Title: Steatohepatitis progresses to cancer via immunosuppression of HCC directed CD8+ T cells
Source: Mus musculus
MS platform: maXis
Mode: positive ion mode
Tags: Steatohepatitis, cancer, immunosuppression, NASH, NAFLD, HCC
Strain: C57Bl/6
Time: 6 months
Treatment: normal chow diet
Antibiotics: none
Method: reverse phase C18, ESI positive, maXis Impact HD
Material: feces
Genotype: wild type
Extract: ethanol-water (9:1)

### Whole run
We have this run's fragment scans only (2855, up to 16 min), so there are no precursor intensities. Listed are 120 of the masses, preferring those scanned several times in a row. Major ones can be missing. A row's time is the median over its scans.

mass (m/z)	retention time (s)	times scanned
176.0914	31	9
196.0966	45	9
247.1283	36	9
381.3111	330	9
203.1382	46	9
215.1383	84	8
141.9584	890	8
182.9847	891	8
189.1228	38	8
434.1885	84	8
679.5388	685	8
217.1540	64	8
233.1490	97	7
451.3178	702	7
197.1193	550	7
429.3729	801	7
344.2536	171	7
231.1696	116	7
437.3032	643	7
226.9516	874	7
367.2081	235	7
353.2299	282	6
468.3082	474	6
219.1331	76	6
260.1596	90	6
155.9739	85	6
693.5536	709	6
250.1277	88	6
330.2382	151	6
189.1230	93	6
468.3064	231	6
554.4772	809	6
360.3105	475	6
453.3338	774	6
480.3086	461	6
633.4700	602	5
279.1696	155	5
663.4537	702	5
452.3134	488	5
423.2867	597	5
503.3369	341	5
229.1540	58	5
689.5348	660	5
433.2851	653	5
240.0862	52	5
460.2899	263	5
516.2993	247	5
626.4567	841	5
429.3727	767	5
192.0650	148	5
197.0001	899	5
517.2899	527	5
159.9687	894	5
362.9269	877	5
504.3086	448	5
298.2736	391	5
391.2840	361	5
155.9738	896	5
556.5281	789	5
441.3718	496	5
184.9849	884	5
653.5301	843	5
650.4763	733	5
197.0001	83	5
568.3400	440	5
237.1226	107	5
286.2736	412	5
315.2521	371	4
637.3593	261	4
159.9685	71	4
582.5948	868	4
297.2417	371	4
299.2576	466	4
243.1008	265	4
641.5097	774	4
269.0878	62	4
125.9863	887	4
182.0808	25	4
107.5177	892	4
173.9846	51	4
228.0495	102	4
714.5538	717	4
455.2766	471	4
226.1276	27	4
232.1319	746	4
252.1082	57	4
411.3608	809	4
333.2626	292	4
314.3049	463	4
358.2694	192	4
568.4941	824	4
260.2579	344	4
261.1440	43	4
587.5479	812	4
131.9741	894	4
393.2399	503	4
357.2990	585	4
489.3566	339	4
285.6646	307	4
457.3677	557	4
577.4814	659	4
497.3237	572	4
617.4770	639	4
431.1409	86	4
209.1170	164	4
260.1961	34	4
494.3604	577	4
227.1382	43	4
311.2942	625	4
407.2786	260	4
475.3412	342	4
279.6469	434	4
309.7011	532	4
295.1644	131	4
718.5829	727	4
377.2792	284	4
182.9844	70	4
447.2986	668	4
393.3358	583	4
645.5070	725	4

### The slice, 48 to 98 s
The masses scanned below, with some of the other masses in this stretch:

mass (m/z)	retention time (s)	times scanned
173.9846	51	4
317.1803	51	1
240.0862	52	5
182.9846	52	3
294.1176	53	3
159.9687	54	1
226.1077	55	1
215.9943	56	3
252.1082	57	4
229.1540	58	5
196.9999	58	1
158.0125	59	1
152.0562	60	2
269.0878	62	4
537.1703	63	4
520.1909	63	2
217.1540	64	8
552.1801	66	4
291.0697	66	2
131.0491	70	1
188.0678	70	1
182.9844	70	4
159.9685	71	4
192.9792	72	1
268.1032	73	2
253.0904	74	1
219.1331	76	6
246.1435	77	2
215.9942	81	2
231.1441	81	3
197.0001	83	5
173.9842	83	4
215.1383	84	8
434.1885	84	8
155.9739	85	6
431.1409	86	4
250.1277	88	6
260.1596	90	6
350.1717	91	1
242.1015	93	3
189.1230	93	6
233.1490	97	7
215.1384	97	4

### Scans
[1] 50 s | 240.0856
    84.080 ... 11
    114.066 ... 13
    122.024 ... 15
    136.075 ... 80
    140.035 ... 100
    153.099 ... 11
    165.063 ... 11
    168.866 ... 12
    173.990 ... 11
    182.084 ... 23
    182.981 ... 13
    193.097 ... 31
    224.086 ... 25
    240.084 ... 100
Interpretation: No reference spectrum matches. No formula scored well. By mass alone: 140.035 C6H6NO3+, 84.080 C5H10N+.

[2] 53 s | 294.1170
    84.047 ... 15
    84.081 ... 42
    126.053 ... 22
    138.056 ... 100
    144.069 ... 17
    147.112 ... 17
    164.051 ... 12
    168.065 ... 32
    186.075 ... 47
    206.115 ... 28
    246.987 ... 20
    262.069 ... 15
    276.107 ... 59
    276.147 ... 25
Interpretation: [M+H]+ of C11H19NO8; best candidate, uncertain: N-Acetylmuramic Acid, CC(=O)NC1C(O)OC(CO)C(O)C1OC(C)C(=O)O.
Chance of each structure for C11H19NO8 [M+H]+:
N-Acetylmuramic Acid, CC(=O)NC1C(O)OC(CO)C(O)C1OC(C)C(=O)O, p=0.58
CC(=O)NC1C(O)OC(COC(=O)C(C)O)C(O)C1O, p=0.08
CC(=O)NC1C(O)OC(CO)C(O)C1OCCC(=O)O, p=0.06
CC(=O)NC1C(O)OC(CO)C(O)C1OC(=O)C(C)O, p=0.05
2-Acetamido-4-O-(1-carboxyethyl)-2-deoxyglucose, CC(=O)NC1C(O)OC(CO)C(OC(C)C(=O)O)C1O, p=0.04
none of these, p=0.19
Annotated peaks:
276.107 = C11H18NO7+
262.069 = C10H14O8+•
168.065 = C8H10NO3+
138.056 = C7H8NO2+
84.081 = C5H10N+

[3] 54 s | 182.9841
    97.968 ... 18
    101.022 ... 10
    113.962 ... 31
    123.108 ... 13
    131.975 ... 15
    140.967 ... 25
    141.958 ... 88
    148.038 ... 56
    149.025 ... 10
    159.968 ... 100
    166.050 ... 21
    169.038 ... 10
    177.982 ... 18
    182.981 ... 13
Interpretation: Likely inorganic or metal-containing ion. A better scan would help confirm this.

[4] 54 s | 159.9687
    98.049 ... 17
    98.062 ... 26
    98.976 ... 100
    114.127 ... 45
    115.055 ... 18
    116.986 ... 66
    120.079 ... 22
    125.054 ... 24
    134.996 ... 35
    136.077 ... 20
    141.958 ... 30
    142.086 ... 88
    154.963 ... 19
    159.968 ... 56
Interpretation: Best ion formula, uncertain: C4H2NO4S+. A better scan would help confirm this.

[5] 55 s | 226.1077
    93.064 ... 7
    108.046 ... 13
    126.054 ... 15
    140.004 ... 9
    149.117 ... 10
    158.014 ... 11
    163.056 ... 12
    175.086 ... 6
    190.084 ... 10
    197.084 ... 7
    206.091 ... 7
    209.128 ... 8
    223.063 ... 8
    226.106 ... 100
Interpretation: Best ion formula, uncertain: C11H16NO4+. The call may need more than this one scan.

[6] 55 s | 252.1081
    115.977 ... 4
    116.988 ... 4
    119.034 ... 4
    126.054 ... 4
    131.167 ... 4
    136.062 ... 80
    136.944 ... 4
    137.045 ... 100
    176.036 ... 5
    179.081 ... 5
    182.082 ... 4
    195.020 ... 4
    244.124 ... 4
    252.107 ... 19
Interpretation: Ion C10H14N5O3+, likely [M+H]+ of C10H13N5O3; structure open. Likely class: Imidazopyrimidines.
Chance of each structure for C10H13N5O3 [M+H]+:
cordycepin, Nc1ncnc2c1ncn2C1OC(CO)CC1O, p=0.26
5'-deoxyadenosine, CC1OC(n2cnc3c(N)ncnc32)C(O)C1O, p=0.10
Oxetanocin A, Nc1ncnc2c1ncn2C1OC(CO)C1CO, p=0.07
[(2R,6R)-6-(6-aminopurin-9-yl)-1,4-dioxan-2-yl]methanol, Nc1ncnc2c1ncn2C1COCC(CO)O1, p=0.04
Nc1ncnc2c1ncn2C1OCC(CO)C1O, p=0.03
none of these, p=0.50
Annotated peaks:
252.107 = precursor
179.081 = C9H11N2O2+
137.045 = C5H5N4O+
136.062 = C5H6N5+
119.034 = C5H3N4+

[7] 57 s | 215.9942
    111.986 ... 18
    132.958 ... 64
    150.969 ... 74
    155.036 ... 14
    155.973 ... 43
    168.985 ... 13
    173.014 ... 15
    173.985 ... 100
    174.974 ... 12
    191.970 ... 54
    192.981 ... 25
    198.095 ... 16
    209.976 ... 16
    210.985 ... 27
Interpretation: Likely inorganic or metal-containing ion. A better scan would help confirm this.

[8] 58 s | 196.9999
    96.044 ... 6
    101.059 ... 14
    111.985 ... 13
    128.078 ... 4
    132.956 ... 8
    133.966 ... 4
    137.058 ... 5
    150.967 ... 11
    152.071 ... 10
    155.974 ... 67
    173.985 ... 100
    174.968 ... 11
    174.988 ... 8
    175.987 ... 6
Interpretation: Likely inorganic or metal-containing ion.

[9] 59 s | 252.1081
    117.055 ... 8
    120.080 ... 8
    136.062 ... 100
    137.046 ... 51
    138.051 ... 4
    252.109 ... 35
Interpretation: [M+H]+ of C10H13N5O3; best candidate, uncertain: Deoxyadenosine, Nc1ncnc2c1ncn2C1CC(O)C(CO)O1.
Chance of each structure for C10H13N5O3 [M+H]+:
Deoxyadenosine, Nc1ncnc2c1ncn2C1CC(O)C(CO)O1, p=0.58
5'-deoxyadenosine, CC1OC(n2cnc3c(N)ncnc32)C(O)C1O, p=0.04
cordycepin, Nc1ncnc2c1ncn2C1OC(CO)CC1O, p=0.04
none of these, p=0.34
Annotated peaks:
252.109 = precursor
137.046 = C5H5N4O+
136.062 = C5H6N5+
120.080 = C8H10N+
117.055 = C5H9O3+

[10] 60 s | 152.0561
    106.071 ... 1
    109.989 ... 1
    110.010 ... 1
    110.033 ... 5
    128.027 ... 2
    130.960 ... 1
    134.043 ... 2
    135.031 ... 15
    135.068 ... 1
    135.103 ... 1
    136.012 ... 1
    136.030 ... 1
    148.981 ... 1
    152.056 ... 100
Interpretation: Ion formula C5H6N5O+; adduct and structure open. A better scan would help confirm this.
Annotated peaks:
152.056 = precursor
135.031 = C5H3N4O+

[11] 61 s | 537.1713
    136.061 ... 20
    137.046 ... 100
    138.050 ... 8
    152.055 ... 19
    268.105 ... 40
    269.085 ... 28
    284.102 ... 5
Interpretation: Ion formula C20H25N8O10+; adduct and structure open. Likely class: Purine nucleosides.
Annotated peaks:
284.102 = C15H14N3O3+
268.105 = C10H14N5O4+
152.055 = C4H10NO5+
137.046 = C5H5N4O+
136.061 = C5H6N5+

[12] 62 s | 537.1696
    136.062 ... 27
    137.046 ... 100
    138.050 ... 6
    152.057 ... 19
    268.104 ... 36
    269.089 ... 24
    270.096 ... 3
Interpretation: Ion formula C20H25N8O10+; adduct and structure open. Likely class: Purine nucleosides.
Annotated peaks:
268.104 = C10H14N5O4+
152.057 = C5H6N5O+
137.046 = C5H5N4O+
136.062 = C5H6N5+

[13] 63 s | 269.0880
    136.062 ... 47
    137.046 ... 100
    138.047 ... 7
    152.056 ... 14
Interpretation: Inosine, O=c1nc[nH]c2c1ncn2C1OC(CO)C(O)C1O; C10H12N4O5, [M+H]+. No standard was run. Likely class: Purine nucleosides.
Chance of each structure for C10H12N4O5 [M+H]+:
Inosine, O=c1nc[nH]c2c1ncn2C1OC(CO)C(O)C1O, p=0.90
none of these, p=0.10
Annotated peaks:
137.046 = C5H5N4O+ (*n1cnc2c(=O)nc[nH]c21)

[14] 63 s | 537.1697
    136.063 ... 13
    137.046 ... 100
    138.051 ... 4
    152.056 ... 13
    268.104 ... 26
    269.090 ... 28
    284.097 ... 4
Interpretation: Elutes with scan 13, and the two masses fit one molecule, C10H12N4O5, as [M+H]+ there and [2M+H]+ here. That would make the ion C20H25N8O10+.
Annotated peaks:
269.090 = C11H9N8O+
268.104 = C10H14N5O4+
137.046 = C5H5N4O+
136.063 = C7H8N2O+•

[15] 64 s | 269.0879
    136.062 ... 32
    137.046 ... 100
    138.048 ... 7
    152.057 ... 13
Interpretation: Inosine, O=c1nc[nH]c2c1ncn2C1OC(CO)C(O)C1O; C10H12N4O5, [M+H]+. No standard was run. Likely class: Purine nucleosides.
Chance of each structure for C10H12N4O5 [M+H]+:
Inosine, O=c1nc[nH]c2c1ncn2C1OC(CO)C(O)C1O, p=0.91
none of these, p=0.09
Annotated peaks:
137.046 = C5H5N4O+ (*n1cnc2c(=O)nc[nH]c21)

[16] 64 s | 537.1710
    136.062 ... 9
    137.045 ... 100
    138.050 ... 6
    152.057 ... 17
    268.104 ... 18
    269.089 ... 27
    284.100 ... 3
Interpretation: Comes out with scan 13, and together they fit one molecule, C10H12N4O5, as [M+H]+ there and [2M+H]+ here. So this ion is probably C20H25N8O10+.
Annotated peaks:
152.057 = C5H6N5O+
136.062 = C5H6N5+

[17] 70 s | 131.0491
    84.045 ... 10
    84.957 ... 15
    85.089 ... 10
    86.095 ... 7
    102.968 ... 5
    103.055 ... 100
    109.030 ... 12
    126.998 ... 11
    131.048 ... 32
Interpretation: Ion formula C9H7O+; adduct and structure open.
Annotated peaks:
131.048 = precursor
103.055 = C8H7+

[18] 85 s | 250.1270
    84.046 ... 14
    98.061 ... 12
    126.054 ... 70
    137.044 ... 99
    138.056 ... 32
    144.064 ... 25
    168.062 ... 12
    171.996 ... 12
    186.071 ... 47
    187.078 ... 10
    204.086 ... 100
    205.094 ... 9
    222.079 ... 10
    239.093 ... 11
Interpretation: [M+H]+ of C10H19NO6; best candidate, uncertain: CCOC1OC(CO)C(O)C(O)C1NC(C)=O. Likely class: Organooxygen compounds. A better scan would help confirm this.
Chance of each structure for C10H19NO6 [M+H]+:
CCOC1OC(CO)C(O)C(O)C1NC(C)=O, p=0.61
COC1OC(CO)C(O)C(OC)C1NC(C)=O, p=0.03
none of these, p=0.36
Annotated peaks:
204.086 = C8H14NO5+
138.056 = C7H8NO2+
137.044 = C4H9O5+
126.054 = C6H8NO2+
98.061 = C5H8NO+

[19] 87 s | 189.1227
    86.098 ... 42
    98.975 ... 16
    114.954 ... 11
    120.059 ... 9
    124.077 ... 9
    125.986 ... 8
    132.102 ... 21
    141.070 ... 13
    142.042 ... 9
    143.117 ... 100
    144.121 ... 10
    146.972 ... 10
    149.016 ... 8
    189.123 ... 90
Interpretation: Ion C8H17N2O3+, likely [M+H]+ of C8H16N2O3; structure open. Likely class: Carboxylic acids and derivatives.
Chance of each structure for C8H16N2O3 [M+H]+:
Gly-Leu, CC(C)CC(NC(=O)CN)C(=O)O, p=0.26
Gly-Ile, CCC(C)C(NC(=O)CN)C(=O)O, p=0.26
none of these, p=0.48
Annotated peaks:
189.123 = precursor
143.117 = C7H15N2O+
132.102 = C6H14NO2+

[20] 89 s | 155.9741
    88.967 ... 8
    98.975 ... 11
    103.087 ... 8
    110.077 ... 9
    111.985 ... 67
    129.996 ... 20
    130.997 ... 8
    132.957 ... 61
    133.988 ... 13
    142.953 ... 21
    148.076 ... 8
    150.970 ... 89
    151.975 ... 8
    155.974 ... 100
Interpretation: Likely inorganic or metal-containing ion.

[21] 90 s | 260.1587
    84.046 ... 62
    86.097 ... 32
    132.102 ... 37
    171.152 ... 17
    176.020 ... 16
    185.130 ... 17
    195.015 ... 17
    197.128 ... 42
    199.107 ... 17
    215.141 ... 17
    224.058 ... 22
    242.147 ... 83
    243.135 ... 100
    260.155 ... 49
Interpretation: Best ion formula, uncertain: C11H22N3O4+.

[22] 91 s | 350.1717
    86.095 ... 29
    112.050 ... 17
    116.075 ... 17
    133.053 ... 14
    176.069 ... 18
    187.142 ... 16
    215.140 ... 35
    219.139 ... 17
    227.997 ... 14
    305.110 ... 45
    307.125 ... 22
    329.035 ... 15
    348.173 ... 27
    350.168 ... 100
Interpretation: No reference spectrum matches. No formula scored well. By mass alone: 112.050 C4H6N3O+.

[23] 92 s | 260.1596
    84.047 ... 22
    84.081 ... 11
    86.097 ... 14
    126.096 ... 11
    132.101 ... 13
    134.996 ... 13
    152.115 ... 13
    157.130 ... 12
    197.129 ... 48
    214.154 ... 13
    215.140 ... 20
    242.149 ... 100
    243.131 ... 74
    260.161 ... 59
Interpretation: Ion formula C11H22N3O4+; adduct and structure open. Likely class: Carboxylic acids and derivatives.
Chance of each structure for C11H18N2O4 [M+NH4]+:
Pyroglutamylleucine, CC(C)CC(NC(=O)C1CCC(=O)N1)C(=O)O, p=0.21
none of these, p=0.79
Annotated peaks:
260.161 = precursor
242.149 = C11H20N3O3+
215.140 = C10H19N2O3+
214.154 = C10H20N3O2+
197.129 = C10H17N2O2+
132.101 = C6H14NO2+
86.097 = C5H12N+
84.081 = C5H10N+

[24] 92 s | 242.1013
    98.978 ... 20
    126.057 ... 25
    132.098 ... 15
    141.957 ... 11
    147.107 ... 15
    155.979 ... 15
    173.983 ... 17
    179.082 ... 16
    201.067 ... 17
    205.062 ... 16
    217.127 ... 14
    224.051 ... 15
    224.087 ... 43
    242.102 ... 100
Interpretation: Best ion formula, uncertain: C11H16NO5+. A better scan would help confirm this. Much of the strong signal is not assigned to this ion.

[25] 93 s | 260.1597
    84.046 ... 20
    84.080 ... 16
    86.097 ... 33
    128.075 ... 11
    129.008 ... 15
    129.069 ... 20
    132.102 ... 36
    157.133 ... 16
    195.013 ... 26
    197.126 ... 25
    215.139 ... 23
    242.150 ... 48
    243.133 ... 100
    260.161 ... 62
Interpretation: Ion C11H22N3O4+, likely [M+H]+ of C11H21N3O4; structure open. Likely class: Carboxylic acids and derivatives.
Chance of each structure:
CC(C)CC(NC(=O)CCC(N)C(N)=O)C(=O)O as [M+H]+ (in silico), p=0.11
Pyroglutamylleucine, CC(C)CC(NC(=O)C1CCC(=O)N1)C(=O)O as [M+NH4]+, p=0.04
none of these, p=0.85
Annotated peaks:
260.161 = precursor
243.133 = C11H19N2O4+
242.150 = C11H20N3O3+
215.139 = C10H19N2O3+
157.133 = C8H17N2O+
132.102 = C6H14NO2+
129.069 = C10H9+
86.097 = C5H12N+
84.080 = C5H10N+

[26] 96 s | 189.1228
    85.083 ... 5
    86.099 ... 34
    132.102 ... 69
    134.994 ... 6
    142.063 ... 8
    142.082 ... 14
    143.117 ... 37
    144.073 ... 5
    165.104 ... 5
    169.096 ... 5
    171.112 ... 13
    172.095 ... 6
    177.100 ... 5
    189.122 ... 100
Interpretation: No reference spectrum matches. No formula scored well. Neutral losses: H2O to 171.112, CH2O2 to 143.117.

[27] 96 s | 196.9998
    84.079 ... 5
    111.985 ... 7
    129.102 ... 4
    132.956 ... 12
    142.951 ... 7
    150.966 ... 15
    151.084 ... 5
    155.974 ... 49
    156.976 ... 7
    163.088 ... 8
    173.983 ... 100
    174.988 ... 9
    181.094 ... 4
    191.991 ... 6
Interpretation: Likely inorganic or metal-containing ion.

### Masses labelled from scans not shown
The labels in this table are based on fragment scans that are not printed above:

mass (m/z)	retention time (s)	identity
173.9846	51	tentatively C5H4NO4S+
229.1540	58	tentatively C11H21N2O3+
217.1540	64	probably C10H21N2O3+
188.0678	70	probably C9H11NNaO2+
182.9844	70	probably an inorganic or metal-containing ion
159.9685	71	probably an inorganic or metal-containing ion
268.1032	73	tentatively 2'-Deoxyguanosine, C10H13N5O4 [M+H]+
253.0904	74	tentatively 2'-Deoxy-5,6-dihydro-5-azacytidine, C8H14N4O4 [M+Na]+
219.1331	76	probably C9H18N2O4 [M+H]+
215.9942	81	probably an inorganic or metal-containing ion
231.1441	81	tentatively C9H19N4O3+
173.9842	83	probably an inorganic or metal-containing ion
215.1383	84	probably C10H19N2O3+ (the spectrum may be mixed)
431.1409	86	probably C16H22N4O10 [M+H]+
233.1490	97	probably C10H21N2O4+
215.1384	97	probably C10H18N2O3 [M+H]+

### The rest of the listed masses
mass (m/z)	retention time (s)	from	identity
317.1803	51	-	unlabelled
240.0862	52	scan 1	unlabelled
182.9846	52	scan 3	probably an inorganic or metal-containing ion
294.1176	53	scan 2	tentatively N-Acetylmuramic Acid, C11H19NO8 [M+H]+
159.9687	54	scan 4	tentatively C4H2NO4S+
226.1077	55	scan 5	tentatively C11H16NO4+
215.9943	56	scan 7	probably an inorganic or metal-containing ion
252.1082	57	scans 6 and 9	tentatively Deoxyadenosine, C10H13N5O3 [M+H]+
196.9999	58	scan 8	probably an inorganic or metal-containing ion
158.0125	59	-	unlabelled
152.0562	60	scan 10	probably C5H6N5O+
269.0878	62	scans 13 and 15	Inosine, C10H12N4O5 [M+H]+
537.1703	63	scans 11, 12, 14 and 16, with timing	probably [2M+H]+ of the molecule that gives 269.0878 (Inosine)
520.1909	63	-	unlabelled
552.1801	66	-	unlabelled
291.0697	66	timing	probably [M+Na]+ of the molecule that gives 269.0878 (Inosine)
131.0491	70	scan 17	C9H7O+
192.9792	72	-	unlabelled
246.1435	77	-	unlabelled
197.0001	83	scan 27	probably an inorganic or metal-containing ion
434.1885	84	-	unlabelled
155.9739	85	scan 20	probably an inorganic or metal-containing ion
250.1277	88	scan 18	tentatively CCOC1OC(CO)C(O)C(O)C1NC(C)=O, C10H19NO6 [M+H]+
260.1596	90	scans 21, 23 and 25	probably C11H21N3O4 [M+H]+
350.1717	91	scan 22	unlabelled
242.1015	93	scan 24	tentatively C11H16NO5+ (the spectrum may be mixed)
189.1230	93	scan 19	probably C8H16N2O3 [M+H]+

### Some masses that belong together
- At 62 s, 3 masses probably come from one molecule, Inosine (C10H12N4O5): 269.0878 [M+H]+, 291.0697 [M+Na]+ and 537.1703 [2M+H]+.